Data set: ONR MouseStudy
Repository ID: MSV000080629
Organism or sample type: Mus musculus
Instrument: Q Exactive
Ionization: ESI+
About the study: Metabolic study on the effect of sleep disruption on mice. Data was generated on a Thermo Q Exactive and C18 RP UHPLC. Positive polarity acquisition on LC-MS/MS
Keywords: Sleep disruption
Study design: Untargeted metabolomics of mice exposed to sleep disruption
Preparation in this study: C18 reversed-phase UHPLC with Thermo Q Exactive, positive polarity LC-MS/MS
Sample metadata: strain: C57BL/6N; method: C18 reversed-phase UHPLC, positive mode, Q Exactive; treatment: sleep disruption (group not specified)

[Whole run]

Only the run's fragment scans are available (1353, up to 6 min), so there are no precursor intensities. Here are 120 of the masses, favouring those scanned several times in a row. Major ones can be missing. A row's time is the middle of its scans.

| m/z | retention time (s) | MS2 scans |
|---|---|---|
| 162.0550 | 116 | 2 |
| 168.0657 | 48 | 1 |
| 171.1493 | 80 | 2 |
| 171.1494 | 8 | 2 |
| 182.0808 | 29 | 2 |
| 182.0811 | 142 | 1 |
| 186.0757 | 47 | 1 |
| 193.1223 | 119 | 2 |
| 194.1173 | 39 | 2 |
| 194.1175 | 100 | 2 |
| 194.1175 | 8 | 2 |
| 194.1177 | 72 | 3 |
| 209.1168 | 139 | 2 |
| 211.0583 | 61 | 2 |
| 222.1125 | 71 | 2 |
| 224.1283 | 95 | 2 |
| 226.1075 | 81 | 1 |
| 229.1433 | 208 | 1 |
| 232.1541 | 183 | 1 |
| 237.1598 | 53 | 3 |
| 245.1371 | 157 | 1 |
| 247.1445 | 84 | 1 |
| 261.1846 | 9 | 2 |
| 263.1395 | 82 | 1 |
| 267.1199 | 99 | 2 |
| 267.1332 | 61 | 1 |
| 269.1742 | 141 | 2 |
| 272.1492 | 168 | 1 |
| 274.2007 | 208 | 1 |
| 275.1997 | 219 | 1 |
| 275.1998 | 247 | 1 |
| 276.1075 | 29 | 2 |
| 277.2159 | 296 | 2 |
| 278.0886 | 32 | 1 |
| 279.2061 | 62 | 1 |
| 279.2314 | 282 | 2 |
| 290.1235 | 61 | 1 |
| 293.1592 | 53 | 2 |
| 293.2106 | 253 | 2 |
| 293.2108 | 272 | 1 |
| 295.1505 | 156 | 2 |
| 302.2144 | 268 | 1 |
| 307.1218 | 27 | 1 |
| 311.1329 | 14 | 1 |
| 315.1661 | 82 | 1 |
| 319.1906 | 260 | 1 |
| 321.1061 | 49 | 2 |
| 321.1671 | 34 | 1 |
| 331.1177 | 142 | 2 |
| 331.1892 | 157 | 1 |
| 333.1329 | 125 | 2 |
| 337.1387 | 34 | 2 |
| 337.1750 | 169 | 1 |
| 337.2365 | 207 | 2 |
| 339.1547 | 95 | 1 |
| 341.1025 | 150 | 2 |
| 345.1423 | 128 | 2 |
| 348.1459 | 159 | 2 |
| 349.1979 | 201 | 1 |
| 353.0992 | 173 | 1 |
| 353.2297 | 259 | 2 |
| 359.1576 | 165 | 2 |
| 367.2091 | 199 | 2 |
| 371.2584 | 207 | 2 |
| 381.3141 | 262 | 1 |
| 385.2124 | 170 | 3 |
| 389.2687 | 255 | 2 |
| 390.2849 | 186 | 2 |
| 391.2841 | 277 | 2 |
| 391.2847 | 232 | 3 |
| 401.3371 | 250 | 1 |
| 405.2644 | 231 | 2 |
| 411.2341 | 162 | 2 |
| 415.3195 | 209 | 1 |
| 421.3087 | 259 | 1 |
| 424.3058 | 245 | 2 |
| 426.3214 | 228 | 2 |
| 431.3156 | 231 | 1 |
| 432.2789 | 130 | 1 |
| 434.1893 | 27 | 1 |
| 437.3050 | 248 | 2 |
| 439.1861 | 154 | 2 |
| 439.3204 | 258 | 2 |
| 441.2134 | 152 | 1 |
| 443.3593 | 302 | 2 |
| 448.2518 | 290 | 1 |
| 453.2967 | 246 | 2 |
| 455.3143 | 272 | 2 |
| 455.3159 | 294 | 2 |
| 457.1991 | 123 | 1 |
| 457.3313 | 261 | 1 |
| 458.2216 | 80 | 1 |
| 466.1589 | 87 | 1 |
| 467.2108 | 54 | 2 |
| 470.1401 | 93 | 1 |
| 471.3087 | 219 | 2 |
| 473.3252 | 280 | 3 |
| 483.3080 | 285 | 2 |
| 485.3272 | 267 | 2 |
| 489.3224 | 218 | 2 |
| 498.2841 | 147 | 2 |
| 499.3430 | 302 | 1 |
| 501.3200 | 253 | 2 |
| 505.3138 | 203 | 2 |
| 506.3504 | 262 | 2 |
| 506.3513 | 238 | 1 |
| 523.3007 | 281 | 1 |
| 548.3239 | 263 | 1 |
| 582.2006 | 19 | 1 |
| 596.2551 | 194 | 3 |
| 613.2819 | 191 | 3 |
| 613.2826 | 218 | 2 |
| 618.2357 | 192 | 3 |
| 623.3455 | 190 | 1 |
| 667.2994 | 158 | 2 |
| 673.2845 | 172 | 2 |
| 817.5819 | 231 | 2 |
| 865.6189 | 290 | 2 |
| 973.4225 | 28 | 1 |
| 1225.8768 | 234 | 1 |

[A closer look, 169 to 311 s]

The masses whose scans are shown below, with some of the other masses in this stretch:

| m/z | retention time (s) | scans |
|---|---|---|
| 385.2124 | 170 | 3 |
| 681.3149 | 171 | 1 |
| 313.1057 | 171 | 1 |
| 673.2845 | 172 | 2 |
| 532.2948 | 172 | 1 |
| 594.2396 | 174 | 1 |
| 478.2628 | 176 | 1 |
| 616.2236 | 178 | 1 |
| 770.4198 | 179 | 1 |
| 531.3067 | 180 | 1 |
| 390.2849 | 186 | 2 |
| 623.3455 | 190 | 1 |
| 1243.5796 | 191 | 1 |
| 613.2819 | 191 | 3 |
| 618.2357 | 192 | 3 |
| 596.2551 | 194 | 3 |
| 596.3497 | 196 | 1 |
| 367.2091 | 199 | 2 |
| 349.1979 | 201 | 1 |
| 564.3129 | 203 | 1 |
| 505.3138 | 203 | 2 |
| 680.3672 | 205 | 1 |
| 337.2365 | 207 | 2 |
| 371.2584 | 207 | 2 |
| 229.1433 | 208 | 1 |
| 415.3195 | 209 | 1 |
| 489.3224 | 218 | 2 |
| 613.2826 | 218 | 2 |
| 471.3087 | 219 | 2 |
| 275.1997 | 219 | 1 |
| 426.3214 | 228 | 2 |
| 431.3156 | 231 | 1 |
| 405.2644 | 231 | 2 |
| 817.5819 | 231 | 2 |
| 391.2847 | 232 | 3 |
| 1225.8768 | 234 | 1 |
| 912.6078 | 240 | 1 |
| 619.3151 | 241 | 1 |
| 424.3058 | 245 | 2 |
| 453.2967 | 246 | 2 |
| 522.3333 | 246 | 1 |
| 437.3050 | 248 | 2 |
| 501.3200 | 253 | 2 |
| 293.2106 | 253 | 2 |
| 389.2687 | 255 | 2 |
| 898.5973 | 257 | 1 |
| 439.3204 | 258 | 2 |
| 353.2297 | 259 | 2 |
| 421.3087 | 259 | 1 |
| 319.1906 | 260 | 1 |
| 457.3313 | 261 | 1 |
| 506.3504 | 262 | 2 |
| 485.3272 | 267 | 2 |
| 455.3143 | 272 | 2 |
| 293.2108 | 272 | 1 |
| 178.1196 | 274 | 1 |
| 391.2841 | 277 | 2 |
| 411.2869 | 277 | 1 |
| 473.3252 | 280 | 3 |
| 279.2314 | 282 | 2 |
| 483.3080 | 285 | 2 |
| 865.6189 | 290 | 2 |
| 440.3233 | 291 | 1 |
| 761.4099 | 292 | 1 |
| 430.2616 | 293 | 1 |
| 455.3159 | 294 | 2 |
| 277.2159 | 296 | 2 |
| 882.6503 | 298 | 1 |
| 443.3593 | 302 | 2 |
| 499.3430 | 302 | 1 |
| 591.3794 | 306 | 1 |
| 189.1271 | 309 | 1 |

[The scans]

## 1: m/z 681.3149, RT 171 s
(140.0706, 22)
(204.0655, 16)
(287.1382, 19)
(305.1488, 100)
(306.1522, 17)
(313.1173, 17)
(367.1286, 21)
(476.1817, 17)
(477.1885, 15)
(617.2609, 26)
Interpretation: Formula: undetermined. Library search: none.

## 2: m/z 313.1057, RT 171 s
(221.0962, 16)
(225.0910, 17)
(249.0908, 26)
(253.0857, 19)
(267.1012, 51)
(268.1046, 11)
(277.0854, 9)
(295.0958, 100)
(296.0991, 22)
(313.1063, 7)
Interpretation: C18H17O5+; most likely C18H16O5 as [M+H]+. No structure assigned.
Peak assignments: 313.1063 C18H17O5+ (precursor); 295.0958 C18H15O4+; 277.0854 C18H13O3+; 267.1012 C17H15O3+; 253.0857 C16H13O3+; 249.0908 C17H13O2+; 225.0910 C15H13O2+; 221.0962 C16H13O+

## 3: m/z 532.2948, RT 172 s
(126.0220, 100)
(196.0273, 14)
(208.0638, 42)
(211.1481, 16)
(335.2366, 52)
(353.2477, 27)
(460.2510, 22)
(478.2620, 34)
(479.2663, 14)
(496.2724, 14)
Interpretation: Ion formula C26H46NO8S+; adduct and structure open. Likely class: Steroids and steroid derivatives.
Peak assignments: 496.2724 C26H42NO6S+; 478.2620 C26H40NO5S+; 460.2510 C26H38NO4S+; 353.2477 C24H33O2+; 335.2366 C24H31O+; 211.1481 C16H19+; 208.0638 C7H14NO4S+; 196.0273 C5H10NO5S+; 126.0220 C2H8NO3S+

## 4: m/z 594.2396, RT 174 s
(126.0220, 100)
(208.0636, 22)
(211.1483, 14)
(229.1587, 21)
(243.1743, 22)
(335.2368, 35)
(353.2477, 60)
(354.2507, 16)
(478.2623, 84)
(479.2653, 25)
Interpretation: C26H44NO10S2+; most likely C26H43NO10S2 as [M+H]+. No structure assigned. Likely class: Steroids and steroid derivatives.
Possible structures for C26H43NO10S2 [M+H]+ (probability): CC(CCC(=O)NCCS(=O)(=O)O)C1CCC2C3C(OS(=O)(=O)O)CC4CC(=O)CCC4(C)C3CC(O)C12C (in silico): 0.08; CC(CCC(=O)NCCS(=O)(=O)O)C1CCC2C3C(O)C=C4CC(OS(=O)(=O)O)CCC4(C)C3CC(O)C12C: 0.07; CC(CCC(=O)NCCS(=O)(=O)O)C1CCC2C3C(O)CC4CC(=O)CCC4(C)C3CC(OS(=O)(=O)O)C12C (in silico): 0.06; something else: 0.79
Peak assignments: 478.2623 C22H40NO10+; 353.2477 C24H33O2+; 335.2368 C24H31O+; 243.1743 C17H23O+; 229.1587 C16H21O+; 211.1483 C16H19+; 208.0636 C7H14NO4S+; 126.0220 C2H8NO3S+

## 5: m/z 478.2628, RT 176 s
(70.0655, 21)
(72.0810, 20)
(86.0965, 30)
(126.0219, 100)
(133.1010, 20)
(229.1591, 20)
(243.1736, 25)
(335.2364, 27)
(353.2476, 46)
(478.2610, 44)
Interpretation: Ion formula C26H40NO5S+; adduct and structure open. Likely class: Steroids and steroid derivatives. Possibly formed in the source.
Peak assignments: 478.2610 C26H40NO5S+ (precursor); 353.2476 C24H33O2+; 335.2364 C24H31O+; 243.1736 C17H23O+; 229.1591 C16H21O+; 126.0219 C2H8NO3S+; 86.0965 C5H12N+; 72.0810 C4H10N+; 70.0655 C4H8N+

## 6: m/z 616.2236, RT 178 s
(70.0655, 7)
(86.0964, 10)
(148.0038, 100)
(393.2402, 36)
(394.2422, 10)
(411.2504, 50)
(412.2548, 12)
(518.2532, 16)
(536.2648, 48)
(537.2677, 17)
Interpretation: Comes out with scan 4, and together they fit one molecule, C26H43NO10S2, as [M+H]+ there and [M+Na]+ here. So this ion is probably C26H43NNaO10S2+.
Possible structures for C26H43NO10S2 [M+Na]+ (probability): CC(CCC(=O)NCCS(=O)(=O)O)C1CCC2C3C(=O)CC4CC(OS(=O)(=O)O)CCC4(C)C3CC(O)C12C (in silico): 0.07; CC(CCC(=O)NCCS(=O)(=O)O)C1CCC2C3C(OS(=O)(=O)O)CC4CC(=O)CCC4(C)C3CC(O)C12C (in silico): 0.04; something else: 0.89
Peak assignments: 536.2648 C26H43NNaO7S+; 518.2532 C26H41NNaO6S+; 411.2504 C24H36NaO4+; 86.0964 C5H12N+; 70.0655 C4H8N+

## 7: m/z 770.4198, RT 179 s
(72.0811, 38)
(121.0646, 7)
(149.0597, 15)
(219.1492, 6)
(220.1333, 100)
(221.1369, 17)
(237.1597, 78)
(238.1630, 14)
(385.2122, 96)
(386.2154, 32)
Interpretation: Best ion formula, uncertain: C44H57N4O8+. What was isolated is the M+1 isotope of that ion.

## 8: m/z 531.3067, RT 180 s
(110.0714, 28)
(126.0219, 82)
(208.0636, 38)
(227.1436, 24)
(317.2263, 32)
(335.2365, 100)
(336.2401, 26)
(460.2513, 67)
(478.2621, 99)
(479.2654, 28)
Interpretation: C26H47N2O7S+; most likely C26H43NO7S as [M+NH4]+. No structure assigned. Likely class: Steroids and steroid derivatives.
Possible structures for C26H43NO7S [M+NH4]+ (probability): 7-oxo-taurodeoxycholate, CC(CCC(=O)NCCS(=O)(=O)O)C1CCC2C3C(=O)CC4CC(O)CCC4(C)C3CC(O)C12C: 0.44; something else: 0.56
Peak assignments: 478.2621 C26H40NO5S+; 460.2513 C26H38NO4S+; 227.1436 C16H19O+; 208.0636 C7H14NO4S+; 126.0219 C2H8NO3S+

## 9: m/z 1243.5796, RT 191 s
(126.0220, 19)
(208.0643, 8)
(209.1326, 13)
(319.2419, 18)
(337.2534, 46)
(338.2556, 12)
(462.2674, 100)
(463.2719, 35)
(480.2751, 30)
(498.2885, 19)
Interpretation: Formula: undetermined. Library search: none.

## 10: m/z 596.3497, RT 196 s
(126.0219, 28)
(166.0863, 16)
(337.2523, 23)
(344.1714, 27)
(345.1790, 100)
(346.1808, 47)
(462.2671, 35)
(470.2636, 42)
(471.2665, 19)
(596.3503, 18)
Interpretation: Formula: undetermined. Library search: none.

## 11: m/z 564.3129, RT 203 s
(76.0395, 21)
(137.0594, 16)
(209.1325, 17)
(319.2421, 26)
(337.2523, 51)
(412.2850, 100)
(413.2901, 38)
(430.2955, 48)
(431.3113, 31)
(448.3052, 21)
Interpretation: Small ions: 76.0395 C2H6NO2+. Formula candidates: C28H47NNaO9+ 0.08. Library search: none.

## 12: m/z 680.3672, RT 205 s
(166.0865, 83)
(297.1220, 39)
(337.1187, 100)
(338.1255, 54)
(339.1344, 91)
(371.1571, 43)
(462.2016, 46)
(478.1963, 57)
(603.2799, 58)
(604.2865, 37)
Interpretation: Formula: undetermined. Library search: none.

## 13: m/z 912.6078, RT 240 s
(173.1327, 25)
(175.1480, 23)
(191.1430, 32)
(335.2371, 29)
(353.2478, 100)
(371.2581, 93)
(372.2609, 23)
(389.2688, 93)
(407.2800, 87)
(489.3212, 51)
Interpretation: Small ions: 173.1327 C13H17+. Formula: undetermined. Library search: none.

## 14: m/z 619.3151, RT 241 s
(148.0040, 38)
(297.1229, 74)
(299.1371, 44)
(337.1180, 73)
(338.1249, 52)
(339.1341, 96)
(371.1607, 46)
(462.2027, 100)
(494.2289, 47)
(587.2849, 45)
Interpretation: Formula: undetermined. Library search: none.

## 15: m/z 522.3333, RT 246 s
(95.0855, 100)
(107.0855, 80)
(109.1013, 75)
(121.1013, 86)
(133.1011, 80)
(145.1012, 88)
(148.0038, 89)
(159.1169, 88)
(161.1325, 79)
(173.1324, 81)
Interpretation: Formula candidates: C29H49NO5P+ 0.57; C31H44N3O4+ 0.09. If C29H49NO5P+: assigned product ions: 173.1324 C13H17+, 161.1325 C12H17+, 159.1169 C12H15+, 145.1012 C11H13+, 109.1013 C8H13+, 107.0855 C8H11+, 95.0855 C7H11+. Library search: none.

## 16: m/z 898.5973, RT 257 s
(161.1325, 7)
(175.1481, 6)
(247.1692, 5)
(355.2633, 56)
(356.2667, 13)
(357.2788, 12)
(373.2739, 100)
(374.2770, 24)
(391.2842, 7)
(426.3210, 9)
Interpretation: Small ions: 161.1325 C12H17+. Formula: undetermined. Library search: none.

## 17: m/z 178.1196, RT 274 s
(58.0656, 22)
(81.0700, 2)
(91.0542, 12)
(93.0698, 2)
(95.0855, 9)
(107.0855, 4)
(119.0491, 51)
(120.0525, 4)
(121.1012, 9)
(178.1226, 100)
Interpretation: C11H16NO+; most likely C11H15NO as [M+H]+. No structure assigned.
Peak assignments: 178.1226 C11H16NO+ (precursor); 119.0491 C8H7O+; 107.0855 C8H11+; 95.0855 C7H11+; 93.0698 C7H9+; 91.0542 C7H7+; 81.0700 C6H9+; 58.0656 C3H8N+

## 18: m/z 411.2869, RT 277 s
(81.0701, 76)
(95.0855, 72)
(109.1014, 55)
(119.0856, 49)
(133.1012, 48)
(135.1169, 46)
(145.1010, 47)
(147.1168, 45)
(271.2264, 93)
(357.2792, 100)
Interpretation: Small ions: 147.1168 C11H15+, 145.1010 C11H13+, 135.1169 C10H15+, 119.0856 C9H11+, 109.1014 C8H13+, 95.0855 C7H11+, 81.0701 C6H9+. Formula: undetermined. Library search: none.

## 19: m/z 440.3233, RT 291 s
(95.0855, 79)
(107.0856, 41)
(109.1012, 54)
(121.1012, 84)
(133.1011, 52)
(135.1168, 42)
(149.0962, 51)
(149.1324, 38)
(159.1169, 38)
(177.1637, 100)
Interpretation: Best ion formula, uncertain: C29H43O3+. What was isolated is the M+1 isotope of that ion.

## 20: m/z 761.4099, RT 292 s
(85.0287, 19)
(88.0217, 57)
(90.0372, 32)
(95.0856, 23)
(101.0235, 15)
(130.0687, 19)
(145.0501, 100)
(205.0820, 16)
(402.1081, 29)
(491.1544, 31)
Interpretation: Small ions: 101.0235 C4H5O3+, 95.0856 C7H11+, 85.0287 C4H5O2+. Formula: undetermined. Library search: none.

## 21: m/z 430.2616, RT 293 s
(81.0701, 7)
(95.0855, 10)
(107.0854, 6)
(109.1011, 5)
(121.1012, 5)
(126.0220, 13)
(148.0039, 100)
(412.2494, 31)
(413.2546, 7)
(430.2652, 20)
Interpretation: Mass differences fit H2O to 412.2494. Formula candidates: C22H40NO5S+ 0.75. The first would be C22H39NO5S as [M+H]+. If C22H40NO5S+: assigned ions: 412.2494 C22H38NO4S+, 126.0220 C2H8NO3S+, 109.1011 C8H13+, 107.0854 C8H11+, 95.0855 C7H11+, 81.0701 C6H9+. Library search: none. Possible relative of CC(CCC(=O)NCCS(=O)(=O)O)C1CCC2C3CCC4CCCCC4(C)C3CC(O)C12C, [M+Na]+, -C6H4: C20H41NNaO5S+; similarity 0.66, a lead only.

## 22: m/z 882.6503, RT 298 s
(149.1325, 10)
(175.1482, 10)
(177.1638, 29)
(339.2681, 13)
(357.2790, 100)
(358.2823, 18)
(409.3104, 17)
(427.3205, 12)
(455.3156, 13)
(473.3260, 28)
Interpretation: Best ion formula, uncertain: C53H88NO9+.
Peak assignments: 473.3260 C29H45O5+; 455.3156 C29H43O4+; 427.3205 C28H43O3+; 409.3104 C28H41O2+; 357.2790 C24H37O2+; 339.2681 C24H35O+; 177.1638 C13H21+; 175.1482 C13H19+; 149.1325 C11H17+

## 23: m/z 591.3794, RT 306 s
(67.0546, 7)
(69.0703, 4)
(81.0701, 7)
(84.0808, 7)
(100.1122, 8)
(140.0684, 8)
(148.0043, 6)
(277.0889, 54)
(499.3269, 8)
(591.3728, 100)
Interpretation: Small ions: 100.1122 C6H14N+, 84.0808 C5H10N+, 81.0701 C6H9+, 69.0703 C5H9+, 67.0546 C5H7+. Formula: undetermined. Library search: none.

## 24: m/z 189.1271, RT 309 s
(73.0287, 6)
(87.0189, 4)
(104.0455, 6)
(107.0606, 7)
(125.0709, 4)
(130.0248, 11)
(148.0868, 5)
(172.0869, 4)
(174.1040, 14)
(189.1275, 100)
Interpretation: Best ion formula, uncertain: C13H17O+. Possibly formed in the source.

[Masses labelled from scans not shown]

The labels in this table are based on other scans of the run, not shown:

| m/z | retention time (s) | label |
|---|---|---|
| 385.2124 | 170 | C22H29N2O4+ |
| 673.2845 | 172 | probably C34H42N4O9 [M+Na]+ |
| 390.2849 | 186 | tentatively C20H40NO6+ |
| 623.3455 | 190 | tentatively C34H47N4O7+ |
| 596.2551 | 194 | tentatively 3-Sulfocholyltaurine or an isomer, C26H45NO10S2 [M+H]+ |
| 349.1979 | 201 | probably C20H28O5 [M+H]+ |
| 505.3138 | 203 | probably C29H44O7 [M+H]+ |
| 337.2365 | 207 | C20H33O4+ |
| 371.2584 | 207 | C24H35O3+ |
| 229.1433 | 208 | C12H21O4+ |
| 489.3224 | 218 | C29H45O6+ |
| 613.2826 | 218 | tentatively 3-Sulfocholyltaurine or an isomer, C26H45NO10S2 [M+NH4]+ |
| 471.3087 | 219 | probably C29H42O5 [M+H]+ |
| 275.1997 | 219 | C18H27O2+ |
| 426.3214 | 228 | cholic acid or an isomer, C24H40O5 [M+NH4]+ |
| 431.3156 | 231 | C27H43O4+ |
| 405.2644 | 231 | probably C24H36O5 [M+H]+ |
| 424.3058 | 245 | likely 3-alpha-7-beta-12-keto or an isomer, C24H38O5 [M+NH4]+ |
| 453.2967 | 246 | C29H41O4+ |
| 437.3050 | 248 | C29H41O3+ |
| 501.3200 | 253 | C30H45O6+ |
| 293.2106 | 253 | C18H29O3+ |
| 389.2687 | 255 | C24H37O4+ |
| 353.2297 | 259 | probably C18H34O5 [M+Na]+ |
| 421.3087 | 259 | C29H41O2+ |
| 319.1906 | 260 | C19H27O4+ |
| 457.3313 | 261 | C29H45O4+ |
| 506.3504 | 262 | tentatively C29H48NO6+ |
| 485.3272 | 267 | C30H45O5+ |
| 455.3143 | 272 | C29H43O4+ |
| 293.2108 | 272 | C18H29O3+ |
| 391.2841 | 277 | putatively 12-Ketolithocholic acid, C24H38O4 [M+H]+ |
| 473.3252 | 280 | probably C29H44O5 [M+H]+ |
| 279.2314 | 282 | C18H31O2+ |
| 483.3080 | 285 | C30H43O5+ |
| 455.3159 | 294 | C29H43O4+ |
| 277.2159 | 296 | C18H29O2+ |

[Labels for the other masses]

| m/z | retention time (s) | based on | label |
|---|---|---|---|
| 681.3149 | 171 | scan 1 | not assigned |
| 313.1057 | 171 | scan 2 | probably C18H16O5 [M+H]+ |
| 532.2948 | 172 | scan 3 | C26H46NO8S+ |
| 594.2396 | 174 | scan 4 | probably C26H43NO10S2 [M+H]+ |
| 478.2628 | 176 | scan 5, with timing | probably [M+H-2H2O]+ of the molecule that gives 531.3067 (C26H43NO7S) |
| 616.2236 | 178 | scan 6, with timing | probably [M+Na]+ of the molecule that gives 594.2396 (C26H43NO10S2) |
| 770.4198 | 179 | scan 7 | perhaps an isotope peak of C44H57N4O8+ |
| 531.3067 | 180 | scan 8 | probably C26H43NO7S [M+NH4]+ |
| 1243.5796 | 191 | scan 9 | not assigned |
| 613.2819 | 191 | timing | probably [M+NH4]+ of the molecule that gives 596.2551 (tentatively 3-Sulfocholyltaurine or an isomer) |
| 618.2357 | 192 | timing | probably [M+Na]+ of the molecule that gives 596.2551 (tentatively 3-Sulfocholyltaurine or an isomer) |
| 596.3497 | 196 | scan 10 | not assigned |
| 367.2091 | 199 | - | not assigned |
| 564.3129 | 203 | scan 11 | not assigned |
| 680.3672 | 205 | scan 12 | not assigned |
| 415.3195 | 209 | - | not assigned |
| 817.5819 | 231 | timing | probably [2M+H]+ of the molecule that gives 426.3214 (cholic acid or an isomer) |
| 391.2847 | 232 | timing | probably [M+H-H2O]+ of the molecule that gives 426.3214 (cholic acid or an isomer) |
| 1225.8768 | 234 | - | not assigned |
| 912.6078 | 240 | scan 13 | not assigned |
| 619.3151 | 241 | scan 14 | not assigned |
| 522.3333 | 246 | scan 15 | not assigned |
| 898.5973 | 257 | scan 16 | not assigned |
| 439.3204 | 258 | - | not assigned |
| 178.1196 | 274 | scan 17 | probably C11H15NO [M+H]+ |
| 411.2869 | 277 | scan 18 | not assigned |
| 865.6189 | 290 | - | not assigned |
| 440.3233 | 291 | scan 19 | perhaps an isotope peak of C29H43O3+ |
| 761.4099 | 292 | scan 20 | not assigned |
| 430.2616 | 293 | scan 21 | not assigned |
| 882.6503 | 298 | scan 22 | tentatively C53H88NO9+ |
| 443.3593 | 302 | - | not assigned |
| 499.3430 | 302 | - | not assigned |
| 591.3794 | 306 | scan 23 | not assigned |
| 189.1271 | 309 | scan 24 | tentatively C13H17O+ |

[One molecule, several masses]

- At 174 s, 2 masses probably come from one molecule, C26H43NO10S2: 594.2396 [M+H]+ and 616.2236 [M+Na]+.
- At 180 s, 2 masses probably come from one molecule, C26H43NO7S: 531.3067 [M+NH4]+ and 478.2628 [M+H-2H2O]+.
- At 194 s, 3 masses probably come from one molecule, tentatively 3-Sulfocholyltaurine or an isomer (C26H45NO10S2): 596.2551 [M+H]+, 618.2357 [M+Na]+ and 613.2819 [M+NH4]+.
- At 228 s, 3 masses probably come from one molecule, cholic acid or an isomer (C24H40O5): 426.3214 [M+NH4]+, 391.2847 [M+H-H2O]+ and 817.5819 [2M+H]+.